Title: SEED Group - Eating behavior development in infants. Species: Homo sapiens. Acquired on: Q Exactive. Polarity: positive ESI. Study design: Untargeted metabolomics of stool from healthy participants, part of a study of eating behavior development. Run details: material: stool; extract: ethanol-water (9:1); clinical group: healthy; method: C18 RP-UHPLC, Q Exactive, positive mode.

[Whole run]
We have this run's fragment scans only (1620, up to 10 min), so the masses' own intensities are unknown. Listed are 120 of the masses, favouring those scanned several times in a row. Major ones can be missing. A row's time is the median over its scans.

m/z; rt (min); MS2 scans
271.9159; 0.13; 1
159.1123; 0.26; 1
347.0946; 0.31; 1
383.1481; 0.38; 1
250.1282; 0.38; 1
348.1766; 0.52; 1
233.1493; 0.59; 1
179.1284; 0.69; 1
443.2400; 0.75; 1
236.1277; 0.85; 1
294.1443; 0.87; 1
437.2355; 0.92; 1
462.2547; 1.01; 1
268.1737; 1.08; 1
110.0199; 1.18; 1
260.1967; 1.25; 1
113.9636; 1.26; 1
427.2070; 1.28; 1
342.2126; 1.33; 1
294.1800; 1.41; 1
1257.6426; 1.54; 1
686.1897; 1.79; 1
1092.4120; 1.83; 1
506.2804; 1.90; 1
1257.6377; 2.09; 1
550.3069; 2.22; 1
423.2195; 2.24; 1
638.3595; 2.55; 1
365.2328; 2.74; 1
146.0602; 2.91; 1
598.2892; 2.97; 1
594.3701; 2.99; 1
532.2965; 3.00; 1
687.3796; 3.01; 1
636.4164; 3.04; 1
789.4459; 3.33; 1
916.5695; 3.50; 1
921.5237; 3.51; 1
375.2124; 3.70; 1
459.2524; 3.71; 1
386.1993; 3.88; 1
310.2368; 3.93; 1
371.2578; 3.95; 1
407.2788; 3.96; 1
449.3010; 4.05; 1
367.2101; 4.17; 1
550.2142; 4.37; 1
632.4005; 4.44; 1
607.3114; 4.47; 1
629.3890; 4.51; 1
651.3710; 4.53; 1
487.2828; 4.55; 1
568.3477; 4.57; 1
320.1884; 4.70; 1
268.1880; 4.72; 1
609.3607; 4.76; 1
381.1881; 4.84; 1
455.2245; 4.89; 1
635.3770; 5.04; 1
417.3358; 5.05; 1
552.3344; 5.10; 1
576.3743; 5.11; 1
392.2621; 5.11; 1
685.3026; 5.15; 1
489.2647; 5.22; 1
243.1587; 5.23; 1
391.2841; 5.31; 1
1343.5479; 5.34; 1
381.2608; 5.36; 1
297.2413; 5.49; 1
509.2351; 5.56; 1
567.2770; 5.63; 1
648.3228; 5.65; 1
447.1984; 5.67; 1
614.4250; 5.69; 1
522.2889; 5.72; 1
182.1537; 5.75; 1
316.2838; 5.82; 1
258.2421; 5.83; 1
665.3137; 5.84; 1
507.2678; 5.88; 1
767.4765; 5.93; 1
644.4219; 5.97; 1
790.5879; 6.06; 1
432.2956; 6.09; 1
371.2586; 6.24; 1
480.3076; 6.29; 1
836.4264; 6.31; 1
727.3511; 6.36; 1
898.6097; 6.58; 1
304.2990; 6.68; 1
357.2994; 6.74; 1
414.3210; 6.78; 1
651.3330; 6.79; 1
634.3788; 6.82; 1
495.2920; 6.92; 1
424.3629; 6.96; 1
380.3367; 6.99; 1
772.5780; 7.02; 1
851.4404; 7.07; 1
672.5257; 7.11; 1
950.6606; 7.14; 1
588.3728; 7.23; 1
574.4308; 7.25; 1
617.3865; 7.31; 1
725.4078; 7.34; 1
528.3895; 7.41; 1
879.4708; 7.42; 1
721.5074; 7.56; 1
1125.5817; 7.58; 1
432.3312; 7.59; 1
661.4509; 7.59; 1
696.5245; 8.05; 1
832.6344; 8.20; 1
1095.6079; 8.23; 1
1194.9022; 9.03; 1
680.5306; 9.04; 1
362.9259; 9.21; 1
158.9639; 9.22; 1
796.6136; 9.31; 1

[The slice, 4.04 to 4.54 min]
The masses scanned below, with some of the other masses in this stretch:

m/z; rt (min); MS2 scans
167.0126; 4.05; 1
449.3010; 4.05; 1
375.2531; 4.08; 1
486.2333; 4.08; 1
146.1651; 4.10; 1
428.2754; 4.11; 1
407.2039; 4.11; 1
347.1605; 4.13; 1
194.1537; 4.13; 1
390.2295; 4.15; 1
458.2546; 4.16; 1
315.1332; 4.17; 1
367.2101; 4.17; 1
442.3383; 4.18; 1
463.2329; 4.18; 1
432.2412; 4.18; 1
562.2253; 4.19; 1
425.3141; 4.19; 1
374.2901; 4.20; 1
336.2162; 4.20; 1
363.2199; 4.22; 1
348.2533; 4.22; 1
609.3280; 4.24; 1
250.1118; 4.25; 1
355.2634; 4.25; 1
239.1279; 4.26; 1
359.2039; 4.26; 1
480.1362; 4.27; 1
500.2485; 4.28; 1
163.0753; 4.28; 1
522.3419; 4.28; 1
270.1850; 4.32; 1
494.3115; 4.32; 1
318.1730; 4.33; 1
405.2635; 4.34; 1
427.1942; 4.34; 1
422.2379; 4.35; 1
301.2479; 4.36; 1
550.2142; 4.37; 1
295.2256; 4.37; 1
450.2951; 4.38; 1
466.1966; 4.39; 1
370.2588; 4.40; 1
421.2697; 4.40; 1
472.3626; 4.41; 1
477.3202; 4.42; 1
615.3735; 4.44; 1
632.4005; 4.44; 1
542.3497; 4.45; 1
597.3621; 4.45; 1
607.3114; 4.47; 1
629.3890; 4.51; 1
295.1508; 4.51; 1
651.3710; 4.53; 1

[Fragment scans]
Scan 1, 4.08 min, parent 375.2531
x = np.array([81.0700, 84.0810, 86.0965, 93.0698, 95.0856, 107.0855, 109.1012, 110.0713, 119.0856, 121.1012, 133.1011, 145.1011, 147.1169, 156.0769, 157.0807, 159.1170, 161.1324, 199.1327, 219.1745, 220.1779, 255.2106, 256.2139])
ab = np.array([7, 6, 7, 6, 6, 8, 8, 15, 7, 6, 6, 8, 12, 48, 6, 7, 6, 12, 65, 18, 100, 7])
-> Best ion formula, uncertain: C23H35O4+.
Peak formulas, by exact mass: 81.0700: C6H9+; 93.0698: C7H9+; 95.0856: C7H11+; 107.0855: C8H11+; 109.1012: C8H13+; 119.0856: C9H11+; 145.1011: C11H13+; 147.1169: C11H15+; 159.1170: C12H15+; 161.1324: C12H17+; 199.1327: C11H19O3+; 219.1745: C15H23O+; 255.2106: C19H27+
Possible structures for C23H34O4 [M+H]+ (probability): 7% androst-4-ene-3,17-diyl diacetate, CC(=O)OC1C=C2CCC3C(CCC4(C)C(OC(C)=O)CCC34)C2(C)CC1; 4% CC(=O)OC1=CCC2C3CCC4CC(OC(C)=O)CCC4(C)C3CCC12C; 4% CC(=O)OC1CCC2(C)C3=CCC4(C)C(OC(C)=O)CCC4C3CCC2C1; 3% CC(=O)OC1CC2C3CCC4CC=CCC4(C)C3CCC2(C)C1OC(C)=O; 82% something else

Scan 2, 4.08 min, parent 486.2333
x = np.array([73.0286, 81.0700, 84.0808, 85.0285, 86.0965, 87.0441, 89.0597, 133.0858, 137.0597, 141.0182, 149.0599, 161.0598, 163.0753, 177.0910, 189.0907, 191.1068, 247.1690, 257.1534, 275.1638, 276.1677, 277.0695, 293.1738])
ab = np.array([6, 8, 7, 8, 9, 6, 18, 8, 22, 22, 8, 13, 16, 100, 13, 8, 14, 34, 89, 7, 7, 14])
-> Ion C23H36NO10+, likely [M+NH4]+ of C23H32O10; structure open.
Peak formulas, by exact mass: 73.0286: C3H5O2+; 81.0700: C6H9+; 85.0285: C4H5O2+; 87.0441: C4H7O2+; 89.0597: C4H9O2+; 137.0597: C8H9O2+; 141.0182: C6H5O4+; 149.0599: C9H9O2+; 161.0598: C10H9O2+; 163.0753: C10H11O2+; 177.0910: C11H13O2+; 189.0907: C12H13O2+; 191.1068: C12H15O2+; 247.1690: C16H23O2+; 257.1534: C17H21O2+; 275.1638: C17H23O3+; 293.1738: C17H25O4+

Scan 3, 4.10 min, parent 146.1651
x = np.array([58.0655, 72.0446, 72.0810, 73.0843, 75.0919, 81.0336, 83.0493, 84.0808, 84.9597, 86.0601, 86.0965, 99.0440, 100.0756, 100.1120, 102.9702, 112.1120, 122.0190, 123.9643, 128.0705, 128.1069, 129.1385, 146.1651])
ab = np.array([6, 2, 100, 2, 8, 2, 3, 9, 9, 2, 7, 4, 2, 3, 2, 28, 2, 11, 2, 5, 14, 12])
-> Likely spermidine, NCCCCNCCCN (C7H19N3, [M+H]+). Class: Organonitrogen compounds.
Peak formulas, by exact mass: 58.0655: C3H8N+ loss of C4H12N2; 72.0810: C4H10N+ loss of C3H10N2; 75.0919: C3H11N2+ loss of C4H9N; 86.0965: C5H12N+ loss of C2H8N2; 129.1385: C7H17N2+ loss of NH3; 146.1651: precursor
Possible structures for C7H19N3 [M+H]+ (probability): 80% spermidine, NCCCCNCCCN; 20% something else

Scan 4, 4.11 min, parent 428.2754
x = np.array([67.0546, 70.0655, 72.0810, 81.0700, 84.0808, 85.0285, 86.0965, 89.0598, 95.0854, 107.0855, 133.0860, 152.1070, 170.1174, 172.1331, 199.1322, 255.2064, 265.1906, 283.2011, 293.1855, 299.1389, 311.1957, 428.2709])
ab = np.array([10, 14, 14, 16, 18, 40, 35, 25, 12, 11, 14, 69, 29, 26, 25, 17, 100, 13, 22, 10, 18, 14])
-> Low-mass fragments fit 107.0855 C8H11+, 95.0854 C7H11+, 89.0598 C4H9O2+, 86.0965 C5H12N+, 85.0285 C4H5O2+, 84.0808 C5H10N+, 81.0700 C6H9+, 72.0810 C4H10N+, 70.0655 C4H8N+, 67.0546 C5H7+. Formula candidates: C21H38N3O6+, score 0.25.

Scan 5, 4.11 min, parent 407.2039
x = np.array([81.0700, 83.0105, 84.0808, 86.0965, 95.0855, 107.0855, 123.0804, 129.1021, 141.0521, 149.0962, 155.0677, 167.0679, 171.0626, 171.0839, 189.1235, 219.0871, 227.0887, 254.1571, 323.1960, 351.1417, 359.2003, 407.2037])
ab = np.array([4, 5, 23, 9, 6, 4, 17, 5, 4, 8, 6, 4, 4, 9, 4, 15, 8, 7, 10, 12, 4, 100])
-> Mass differences fit CH4S to 359.2003, C4H8 to 351.1417. Low-mass fragments fit 149.0962 C10H13O+, 107.0855 C8H11+, 95.0855 C7H11+, 86.0965 C5H12N+, 84.0808 C5H10N+, 81.0700 C6H9+.

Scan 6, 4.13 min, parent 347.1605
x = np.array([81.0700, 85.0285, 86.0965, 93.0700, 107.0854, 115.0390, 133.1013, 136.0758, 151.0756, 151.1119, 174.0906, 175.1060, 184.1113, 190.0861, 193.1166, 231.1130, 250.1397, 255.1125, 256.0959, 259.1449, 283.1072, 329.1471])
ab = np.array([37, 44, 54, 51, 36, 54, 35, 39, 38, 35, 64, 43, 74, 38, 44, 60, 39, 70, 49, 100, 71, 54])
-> Best ion formula, uncertain: C18H23N2O5+.
Peak formulas, by exact mass: 81.0700: C6H9+; 85.0285: C4H5O2+; 86.0965: C5H12N+; 93.0700: C7H9+; 107.0854: C8H11+; 115.0390: C5H7O3+; 136.0758: C8H10NO+; 151.0756: C9H11O2+; 151.1119: C10H15O+; 174.0906: C11H12NO+; 184.1113: C13H14N+; 190.0861: C11H12NO2+; 231.1130: C13H15N2O2+; 255.1125: C15H15N2O2+ loss of C3H8O3; 256.0959: C15H14NO3+ loss of C3H9NO2; 259.1449: C15H19N2O2+ loss of C3H4O3; 283.1072: C16H15N2O3+
Possible structures for C18H22N2O5 [M+H]+ (probability): 14% Cc1cc(C)c(NC(=O)C23CCC(C)(C(=O)O2)C3(C)C)c([N+](=O)[O-])c1; 86% something else

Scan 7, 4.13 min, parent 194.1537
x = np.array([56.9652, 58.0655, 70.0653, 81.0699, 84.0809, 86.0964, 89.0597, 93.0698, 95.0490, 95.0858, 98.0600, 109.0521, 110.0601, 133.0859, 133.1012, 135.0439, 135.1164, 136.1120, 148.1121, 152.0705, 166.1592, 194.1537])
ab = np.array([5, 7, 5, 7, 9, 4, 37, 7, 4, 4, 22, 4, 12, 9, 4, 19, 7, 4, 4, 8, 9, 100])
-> Best ion formula, uncertain: C12H20NO+.
Peak formulas, by exact mass: 58.0655: C3H8N+; 70.0653: C4H8N+; 81.0699: C6H9+; 84.0809: C5H10N+; 86.0964: C5H12N+; 93.0698: C7H9+; 95.0490: C6H7O+ loss of C6H13N; 95.0858: C7H11+ loss of C5H9NO; 98.0600: C5H8NO+ loss of C7H12; 109.0521: C6H7NO+•; 110.0601: C6H8NO+ loss of C6H12; 135.1164: C10H15+ loss of C2H5NO; 136.1120: C9H14N+ loss of C3H6O; 148.1121: C10H14N+ loss of C2H6O; 166.1592: C11H20N+ loss of CO; 194.1537: precursor

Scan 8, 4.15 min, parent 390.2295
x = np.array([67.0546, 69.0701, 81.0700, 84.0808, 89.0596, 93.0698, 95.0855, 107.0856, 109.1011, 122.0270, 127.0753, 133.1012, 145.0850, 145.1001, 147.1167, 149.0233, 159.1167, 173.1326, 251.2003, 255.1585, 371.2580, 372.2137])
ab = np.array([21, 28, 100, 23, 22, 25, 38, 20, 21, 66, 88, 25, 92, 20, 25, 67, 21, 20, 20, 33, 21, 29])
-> Low-mass fragments fit 173.1326 C13H17+, 159.1167 C12H15+, 147.1167 C11H15+, 109.1011 C8H13+, 107.0856 C8H11+, 95.0855 C7H11+, 93.0698 C7H9+, 89.0596 C4H9O2+, 84.0808 C5H10N+, 81.0700 C6H9+, 69.0701 C5H9+, 67.0546 C5H7+. Formula candidates: C19H36NO5S+, score 0.39.

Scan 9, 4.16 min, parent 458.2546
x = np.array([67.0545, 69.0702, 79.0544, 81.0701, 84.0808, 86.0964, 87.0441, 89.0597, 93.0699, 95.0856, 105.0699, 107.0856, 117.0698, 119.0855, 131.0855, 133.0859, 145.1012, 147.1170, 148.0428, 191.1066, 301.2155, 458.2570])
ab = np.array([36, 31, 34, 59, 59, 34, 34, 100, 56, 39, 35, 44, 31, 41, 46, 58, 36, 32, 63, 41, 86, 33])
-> Best ion formula, uncertain: C21H41NNaO6S+. This ion alone may not settle the call.
Peak formulas, by exact mass: 67.0545: C5H7+; 69.0702: C5H9+; 79.0544: C6H7+; 81.0701: C6H9+; 84.0808: C5H10N+; 86.0964: C5H12N+; 87.0441: C4H7O2+; 93.0699: C7H9+; 95.0856: C7H11+; 105.0699: C8H9+; 107.0856: C8H11+; 117.0698: C9H9+; 119.0855: C9H11+; 131.0855: C10H11+; 145.1012: C11H13+; 147.1170: C11H15+; 148.0428: C5H10NO2S+; 191.1066: C12H15O2+; 458.2570: precursor

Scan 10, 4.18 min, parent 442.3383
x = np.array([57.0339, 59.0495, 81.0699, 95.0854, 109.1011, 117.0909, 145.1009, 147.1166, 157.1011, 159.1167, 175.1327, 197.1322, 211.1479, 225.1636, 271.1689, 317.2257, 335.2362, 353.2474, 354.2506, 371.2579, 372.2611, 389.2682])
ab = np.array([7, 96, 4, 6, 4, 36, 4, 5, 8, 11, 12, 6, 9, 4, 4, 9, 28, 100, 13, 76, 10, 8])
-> Best ion formula, uncertain: C21H48NO8+. A better scan would help confirm this. Some main peaks are unassigned, so the spectrum may be mixed.

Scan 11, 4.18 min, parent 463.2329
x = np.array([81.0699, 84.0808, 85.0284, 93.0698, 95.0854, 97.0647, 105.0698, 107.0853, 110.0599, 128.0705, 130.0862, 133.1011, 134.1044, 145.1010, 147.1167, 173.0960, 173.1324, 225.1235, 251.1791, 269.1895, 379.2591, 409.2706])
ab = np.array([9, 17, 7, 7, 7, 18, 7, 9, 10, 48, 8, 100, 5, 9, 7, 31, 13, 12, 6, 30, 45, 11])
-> Low-mass fragments fit 173.1324 C13H17+, 147.1167 C11H15+, 145.1010 C11H13+, 107.0853 C8H11+, 105.0698 C8H9+, 95.0854 C7H11+, 93.0698 C7H9+, 85.0284 C4H5O2+, 84.0808 C5H10N+, 81.0699 C6H9+.

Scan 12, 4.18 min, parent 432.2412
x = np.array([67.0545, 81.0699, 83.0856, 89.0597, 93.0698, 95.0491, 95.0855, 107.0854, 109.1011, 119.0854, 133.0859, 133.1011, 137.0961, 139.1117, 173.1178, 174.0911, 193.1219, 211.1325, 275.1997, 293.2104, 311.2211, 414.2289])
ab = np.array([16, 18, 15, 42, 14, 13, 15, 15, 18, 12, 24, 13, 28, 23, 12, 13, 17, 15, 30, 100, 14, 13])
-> Best ion formula, uncertain: C21H38NO6S+.
Peak formulas, by exact mass: 67.0545: C5H7+; 81.0699: C6H9+; 83.0856: C6H11+; 93.0698: C7H9+; 95.0491: C6H7O+; 95.0855: C7H11+; 107.0854: C8H11+; 109.1011: C8H13+; 119.0854: C9H11+; 137.0961: C9H13O+; 139.1117: C9H15O+; 173.1178: C9H17O3+; 174.0911: C11H12NO+; 193.1219: C12H17O2+; 211.1325: C12H19O3+; 275.1997: C18H27O2+; 293.2104: C18H29O3+; 311.2211: C18H31O4+; 414.2289: C21H36NO5S+ loss of H2O

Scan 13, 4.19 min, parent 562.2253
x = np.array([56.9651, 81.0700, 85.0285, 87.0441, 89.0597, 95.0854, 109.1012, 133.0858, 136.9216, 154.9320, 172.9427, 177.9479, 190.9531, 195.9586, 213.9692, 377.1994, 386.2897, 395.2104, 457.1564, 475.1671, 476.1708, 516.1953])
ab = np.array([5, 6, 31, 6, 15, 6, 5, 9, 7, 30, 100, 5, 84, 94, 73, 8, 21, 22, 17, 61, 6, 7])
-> Low-mass fragments fit 95.0854 C7H11+, 89.0597 C4H9O2+, 87.0441 C4H7O2+, 85.0285 C4H5O2+, 81.0700 C6H9+.

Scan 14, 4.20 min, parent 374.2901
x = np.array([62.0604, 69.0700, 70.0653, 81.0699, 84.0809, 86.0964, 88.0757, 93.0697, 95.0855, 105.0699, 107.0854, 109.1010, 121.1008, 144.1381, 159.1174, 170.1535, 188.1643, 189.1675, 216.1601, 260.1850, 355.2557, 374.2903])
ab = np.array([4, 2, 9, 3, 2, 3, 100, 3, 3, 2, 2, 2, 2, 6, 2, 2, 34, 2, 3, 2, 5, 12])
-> Formula candidates: C20H40NO5+, score 0.74. Under C20H40NO5+: fragments: 188.1643 C10H22NO2+, 144.1381 C8H18NO+, 88.0757 C4H10NO+, 70.0653 C4H8N+.

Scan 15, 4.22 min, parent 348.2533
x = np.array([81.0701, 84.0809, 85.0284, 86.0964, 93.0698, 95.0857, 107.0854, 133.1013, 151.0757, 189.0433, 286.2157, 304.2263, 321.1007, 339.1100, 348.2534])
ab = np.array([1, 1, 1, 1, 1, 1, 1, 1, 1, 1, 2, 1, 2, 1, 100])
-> Best ion formula, uncertain: C21H34NO3+.
Peak formulas, by exact mass: 81.0701: C6H9+; 84.0809: C5H10N+; 85.0284: C4H5O2+; 86.0964: C5H12N+; 93.0698: C7H9+; 95.0857: C7H11+; 107.0854: C8H11+; 151.0757: C9H11O2+; 286.2157: C19H28NO+ loss of C2H6O2; 304.2263: C19H30NO2+ loss of C2H4O; 348.2534: precursor

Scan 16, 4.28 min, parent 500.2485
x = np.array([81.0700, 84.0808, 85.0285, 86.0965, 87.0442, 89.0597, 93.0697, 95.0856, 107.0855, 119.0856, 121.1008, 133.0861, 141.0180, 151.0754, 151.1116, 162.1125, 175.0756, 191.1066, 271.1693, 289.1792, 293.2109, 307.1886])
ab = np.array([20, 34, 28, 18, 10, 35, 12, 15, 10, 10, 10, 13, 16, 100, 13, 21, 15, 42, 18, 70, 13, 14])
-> Best ion formula, uncertain: C24H38NO10+.
Peak formulas, by exact mass: 81.0700: C6H9+; 85.0285: C4H5O2+; 87.0442: C4H7O2+; 89.0597: C4H9O2+; 93.0697: C7H9+; 95.0856: C7H11+; 107.0855: C8H11+; 119.0856: C9H11+; 141.0180: C6H5O4+; 151.0754: C9H11O2+; 151.1116: C10H15O+; 162.1125: C7H16NO3+; 175.0756: C11H11O2+; 191.1066: C12H15O2+; 271.1693: C18H23O2+; 289.1792: C18H25O3+; 293.2109: C18H29O3+; 307.1886: C18H27O4+

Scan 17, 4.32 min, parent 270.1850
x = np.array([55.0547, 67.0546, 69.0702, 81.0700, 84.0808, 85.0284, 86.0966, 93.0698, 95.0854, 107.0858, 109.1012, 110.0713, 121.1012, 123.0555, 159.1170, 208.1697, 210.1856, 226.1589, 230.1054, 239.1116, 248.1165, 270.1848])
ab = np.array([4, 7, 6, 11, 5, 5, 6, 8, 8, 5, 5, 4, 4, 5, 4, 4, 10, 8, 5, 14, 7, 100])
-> Low-mass fragments fit 159.1170 C12H15+, 109.1012 C8H13+, 107.0858 C8H11+, 95.0854 C7H11+, 93.0698 C7H9+, 86.0966 C5H12N+, 84.0808 C5H10N+, 81.0700 C6H9+, 69.0702 C5H9+, 67.0546 C5H7+, 55.0547 C4H7+.

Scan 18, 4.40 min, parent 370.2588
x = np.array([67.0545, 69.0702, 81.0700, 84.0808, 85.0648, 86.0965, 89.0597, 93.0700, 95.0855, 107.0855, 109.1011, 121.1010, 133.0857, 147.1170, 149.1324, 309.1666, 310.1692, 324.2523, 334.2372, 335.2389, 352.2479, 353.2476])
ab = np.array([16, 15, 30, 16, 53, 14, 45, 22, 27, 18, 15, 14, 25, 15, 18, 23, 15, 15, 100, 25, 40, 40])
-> Ion formula C20H36NO5+; adduct and structure open.
Peak formulas, by exact mass: 67.0545: C5H7+; 69.0702: C5H9+; 81.0700: C6H9+; 84.0808: C5H10N+; 85.0648: C5H9O+; 86.0965: C5H12N+; 93.0700: C7H9+; 95.0855: C7H11+; 107.0855: C8H11+; 109.1011: C8H13+; 147.1170: C11H15+; 149.1324: C11H17+; 324.2523: C19H34NO3+ loss of CH2O2; 334.2372: C20H32NO3+ loss of 2 H2O; 352.2479: C20H34NO4+ loss of H2O

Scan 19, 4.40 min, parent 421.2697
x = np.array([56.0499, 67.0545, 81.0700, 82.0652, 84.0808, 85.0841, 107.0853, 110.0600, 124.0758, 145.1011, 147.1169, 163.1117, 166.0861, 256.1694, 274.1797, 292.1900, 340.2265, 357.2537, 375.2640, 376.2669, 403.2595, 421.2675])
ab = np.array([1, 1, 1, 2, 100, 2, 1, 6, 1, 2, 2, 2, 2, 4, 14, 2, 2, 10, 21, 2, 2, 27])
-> Ion formula C23H37N2O5+; adduct and structure open.
Peak formulas, by exact mass: 84.0808: C5H10N+; 110.0600: C6H8NO+; 274.1797: C17H24NO2+; 357.2537: C22H33N2O2+ loss of CH2O2 + H2O; 375.2640: C22H35N2O3+ loss of CH2O2; 421.2675: precursor

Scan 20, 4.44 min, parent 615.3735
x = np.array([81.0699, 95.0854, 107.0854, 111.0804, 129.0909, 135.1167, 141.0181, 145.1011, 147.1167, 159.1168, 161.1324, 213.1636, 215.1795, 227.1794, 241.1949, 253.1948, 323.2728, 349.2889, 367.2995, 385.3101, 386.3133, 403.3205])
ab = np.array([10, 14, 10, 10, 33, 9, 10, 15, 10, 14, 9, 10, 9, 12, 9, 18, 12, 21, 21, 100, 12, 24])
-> Ion C32H55O11+, likely [M+H]+ of C32H54O11; structure open.
Peak formulas, by exact mass: 81.0699: C6H9+; 95.0854: C7H11+; 107.0854: C8H11+; 111.0804: C7H11O+; 129.0909: C7H13O2+; 135.1167: C10H15+; 141.0181: C6H5O4+; 145.1011: C11H13+; 147.1167: C11H15+; 159.1168: C12H15+; 161.1324: C12H17+; 213.1636: C16H21+; 215.1795: C16H23+; 227.1794: C17H23+; 241.1949: C18H25+; 253.1948: C19H25+; 323.2728: C24H35+; 385.3101: C26H41O2+; 403.3205: C26H43O3+

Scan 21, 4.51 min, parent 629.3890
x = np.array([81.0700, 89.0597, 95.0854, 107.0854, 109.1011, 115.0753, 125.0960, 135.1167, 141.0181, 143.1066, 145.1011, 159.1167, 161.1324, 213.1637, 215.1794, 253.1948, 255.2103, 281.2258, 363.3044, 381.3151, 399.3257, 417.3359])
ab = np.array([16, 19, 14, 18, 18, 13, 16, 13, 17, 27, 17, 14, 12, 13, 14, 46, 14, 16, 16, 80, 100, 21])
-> Ion C33H57O11+, likely [M+H]+ of C33H56O11; structure open. Class: Steroids and steroid derivatives.
Peak formulas, by exact mass: 81.0700: C6H9+; 89.0597: C4H9O2+; 95.0854: C7H11+; 107.0854: C8H11+; 109.1011: C8H13+; 115.0753: C6H11O2+; 125.0960: C8H13O+; 135.1167: C10H15+; 141.0181: C6H5O4+; 143.1066: C8H15O2+; 145.1011: C11H13+; 159.1167: C12H15+; 161.1324: C12H17+; 213.1637: C16H21+; 215.1794: C16H23+; 253.1948: C19H25+; 255.2103: C19H27+; 281.2258: C21H29+; 399.3257: C27H43O2+; 417.3359: C27H45O3+

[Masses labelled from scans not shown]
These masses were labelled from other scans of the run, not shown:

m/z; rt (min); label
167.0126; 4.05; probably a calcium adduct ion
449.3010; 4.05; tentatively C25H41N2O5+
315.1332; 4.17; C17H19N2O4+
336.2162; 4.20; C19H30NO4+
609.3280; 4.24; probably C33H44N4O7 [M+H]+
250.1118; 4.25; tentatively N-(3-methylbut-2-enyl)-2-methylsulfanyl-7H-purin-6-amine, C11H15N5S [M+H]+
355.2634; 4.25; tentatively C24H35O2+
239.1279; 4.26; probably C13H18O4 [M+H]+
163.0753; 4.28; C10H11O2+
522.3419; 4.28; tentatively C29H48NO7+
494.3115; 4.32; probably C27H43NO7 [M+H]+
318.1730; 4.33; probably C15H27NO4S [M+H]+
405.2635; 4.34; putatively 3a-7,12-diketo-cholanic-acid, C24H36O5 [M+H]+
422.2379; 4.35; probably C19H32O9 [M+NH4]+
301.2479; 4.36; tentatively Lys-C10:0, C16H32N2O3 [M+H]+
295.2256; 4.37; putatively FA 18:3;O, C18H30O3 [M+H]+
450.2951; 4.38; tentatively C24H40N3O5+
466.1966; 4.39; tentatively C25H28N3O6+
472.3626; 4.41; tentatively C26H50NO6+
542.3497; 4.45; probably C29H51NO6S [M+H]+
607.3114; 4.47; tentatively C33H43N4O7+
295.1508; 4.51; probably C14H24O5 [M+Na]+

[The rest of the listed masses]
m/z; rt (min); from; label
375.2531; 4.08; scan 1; tentatively C23H35O4+
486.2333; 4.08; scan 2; probably C23H32O10 [M+NH4]+
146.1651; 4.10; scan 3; likely spermidine, C7H19N3 [M+H]+
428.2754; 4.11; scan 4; unknown
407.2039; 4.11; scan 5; unknown
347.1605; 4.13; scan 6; tentatively C18H23N2O5+
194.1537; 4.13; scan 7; tentatively C12H20NO+
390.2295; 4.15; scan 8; unknown
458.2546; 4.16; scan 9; tentatively C21H41NNaO6S+
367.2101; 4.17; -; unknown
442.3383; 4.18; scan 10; tentatively C21H48NO8+ (the spectrum may be mixed)
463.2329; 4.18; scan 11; unknown
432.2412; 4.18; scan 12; tentatively C21H38NO6S+
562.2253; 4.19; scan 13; unknown
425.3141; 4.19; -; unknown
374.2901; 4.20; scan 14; unknown
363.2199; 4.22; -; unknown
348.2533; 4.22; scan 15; tentatively C21H34NO3+
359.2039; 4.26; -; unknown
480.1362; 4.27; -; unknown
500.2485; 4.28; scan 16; tentatively C24H38NO10+
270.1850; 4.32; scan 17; unknown
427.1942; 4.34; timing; probably [M+Na]+ of the molecule that gives 422.2379 (C19H32O9)
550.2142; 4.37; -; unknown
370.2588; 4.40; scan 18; C20H36NO5+
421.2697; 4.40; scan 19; C23H37N2O5+
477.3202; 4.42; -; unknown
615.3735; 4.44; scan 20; probably C32H54O11 [M+H]+
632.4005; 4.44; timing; probably [M+NH4]+ of the molecule that gives 615.3735 (C32H54O11)
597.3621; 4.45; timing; probably [M+H-H2O]+ of the molecule that gives 615.3735 (C32H54O11)
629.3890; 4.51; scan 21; probably C33H56O11 [M+H]+
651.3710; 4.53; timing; probably [M+Na]+ of the molecule that gives 629.3890 (C33H56O11)

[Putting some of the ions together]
- At 4.35 min, 2 masses probably come from one molecule, C19H32O9: 422.2379 [M+NH4]+ and 427.1942 [M+Na]+.
- At 4.44 min, 3 masses probably come from one molecule, C32H54O11: 615.3735 [M+H]+, 632.4005 [M+NH4]+ and 597.3621 [M+H-H2O]+.
- At 4.51 min, 2 masses probably come from one molecule, C33H56O11: 629.3890 [M+H]+ and 651.3710 [M+Na]+.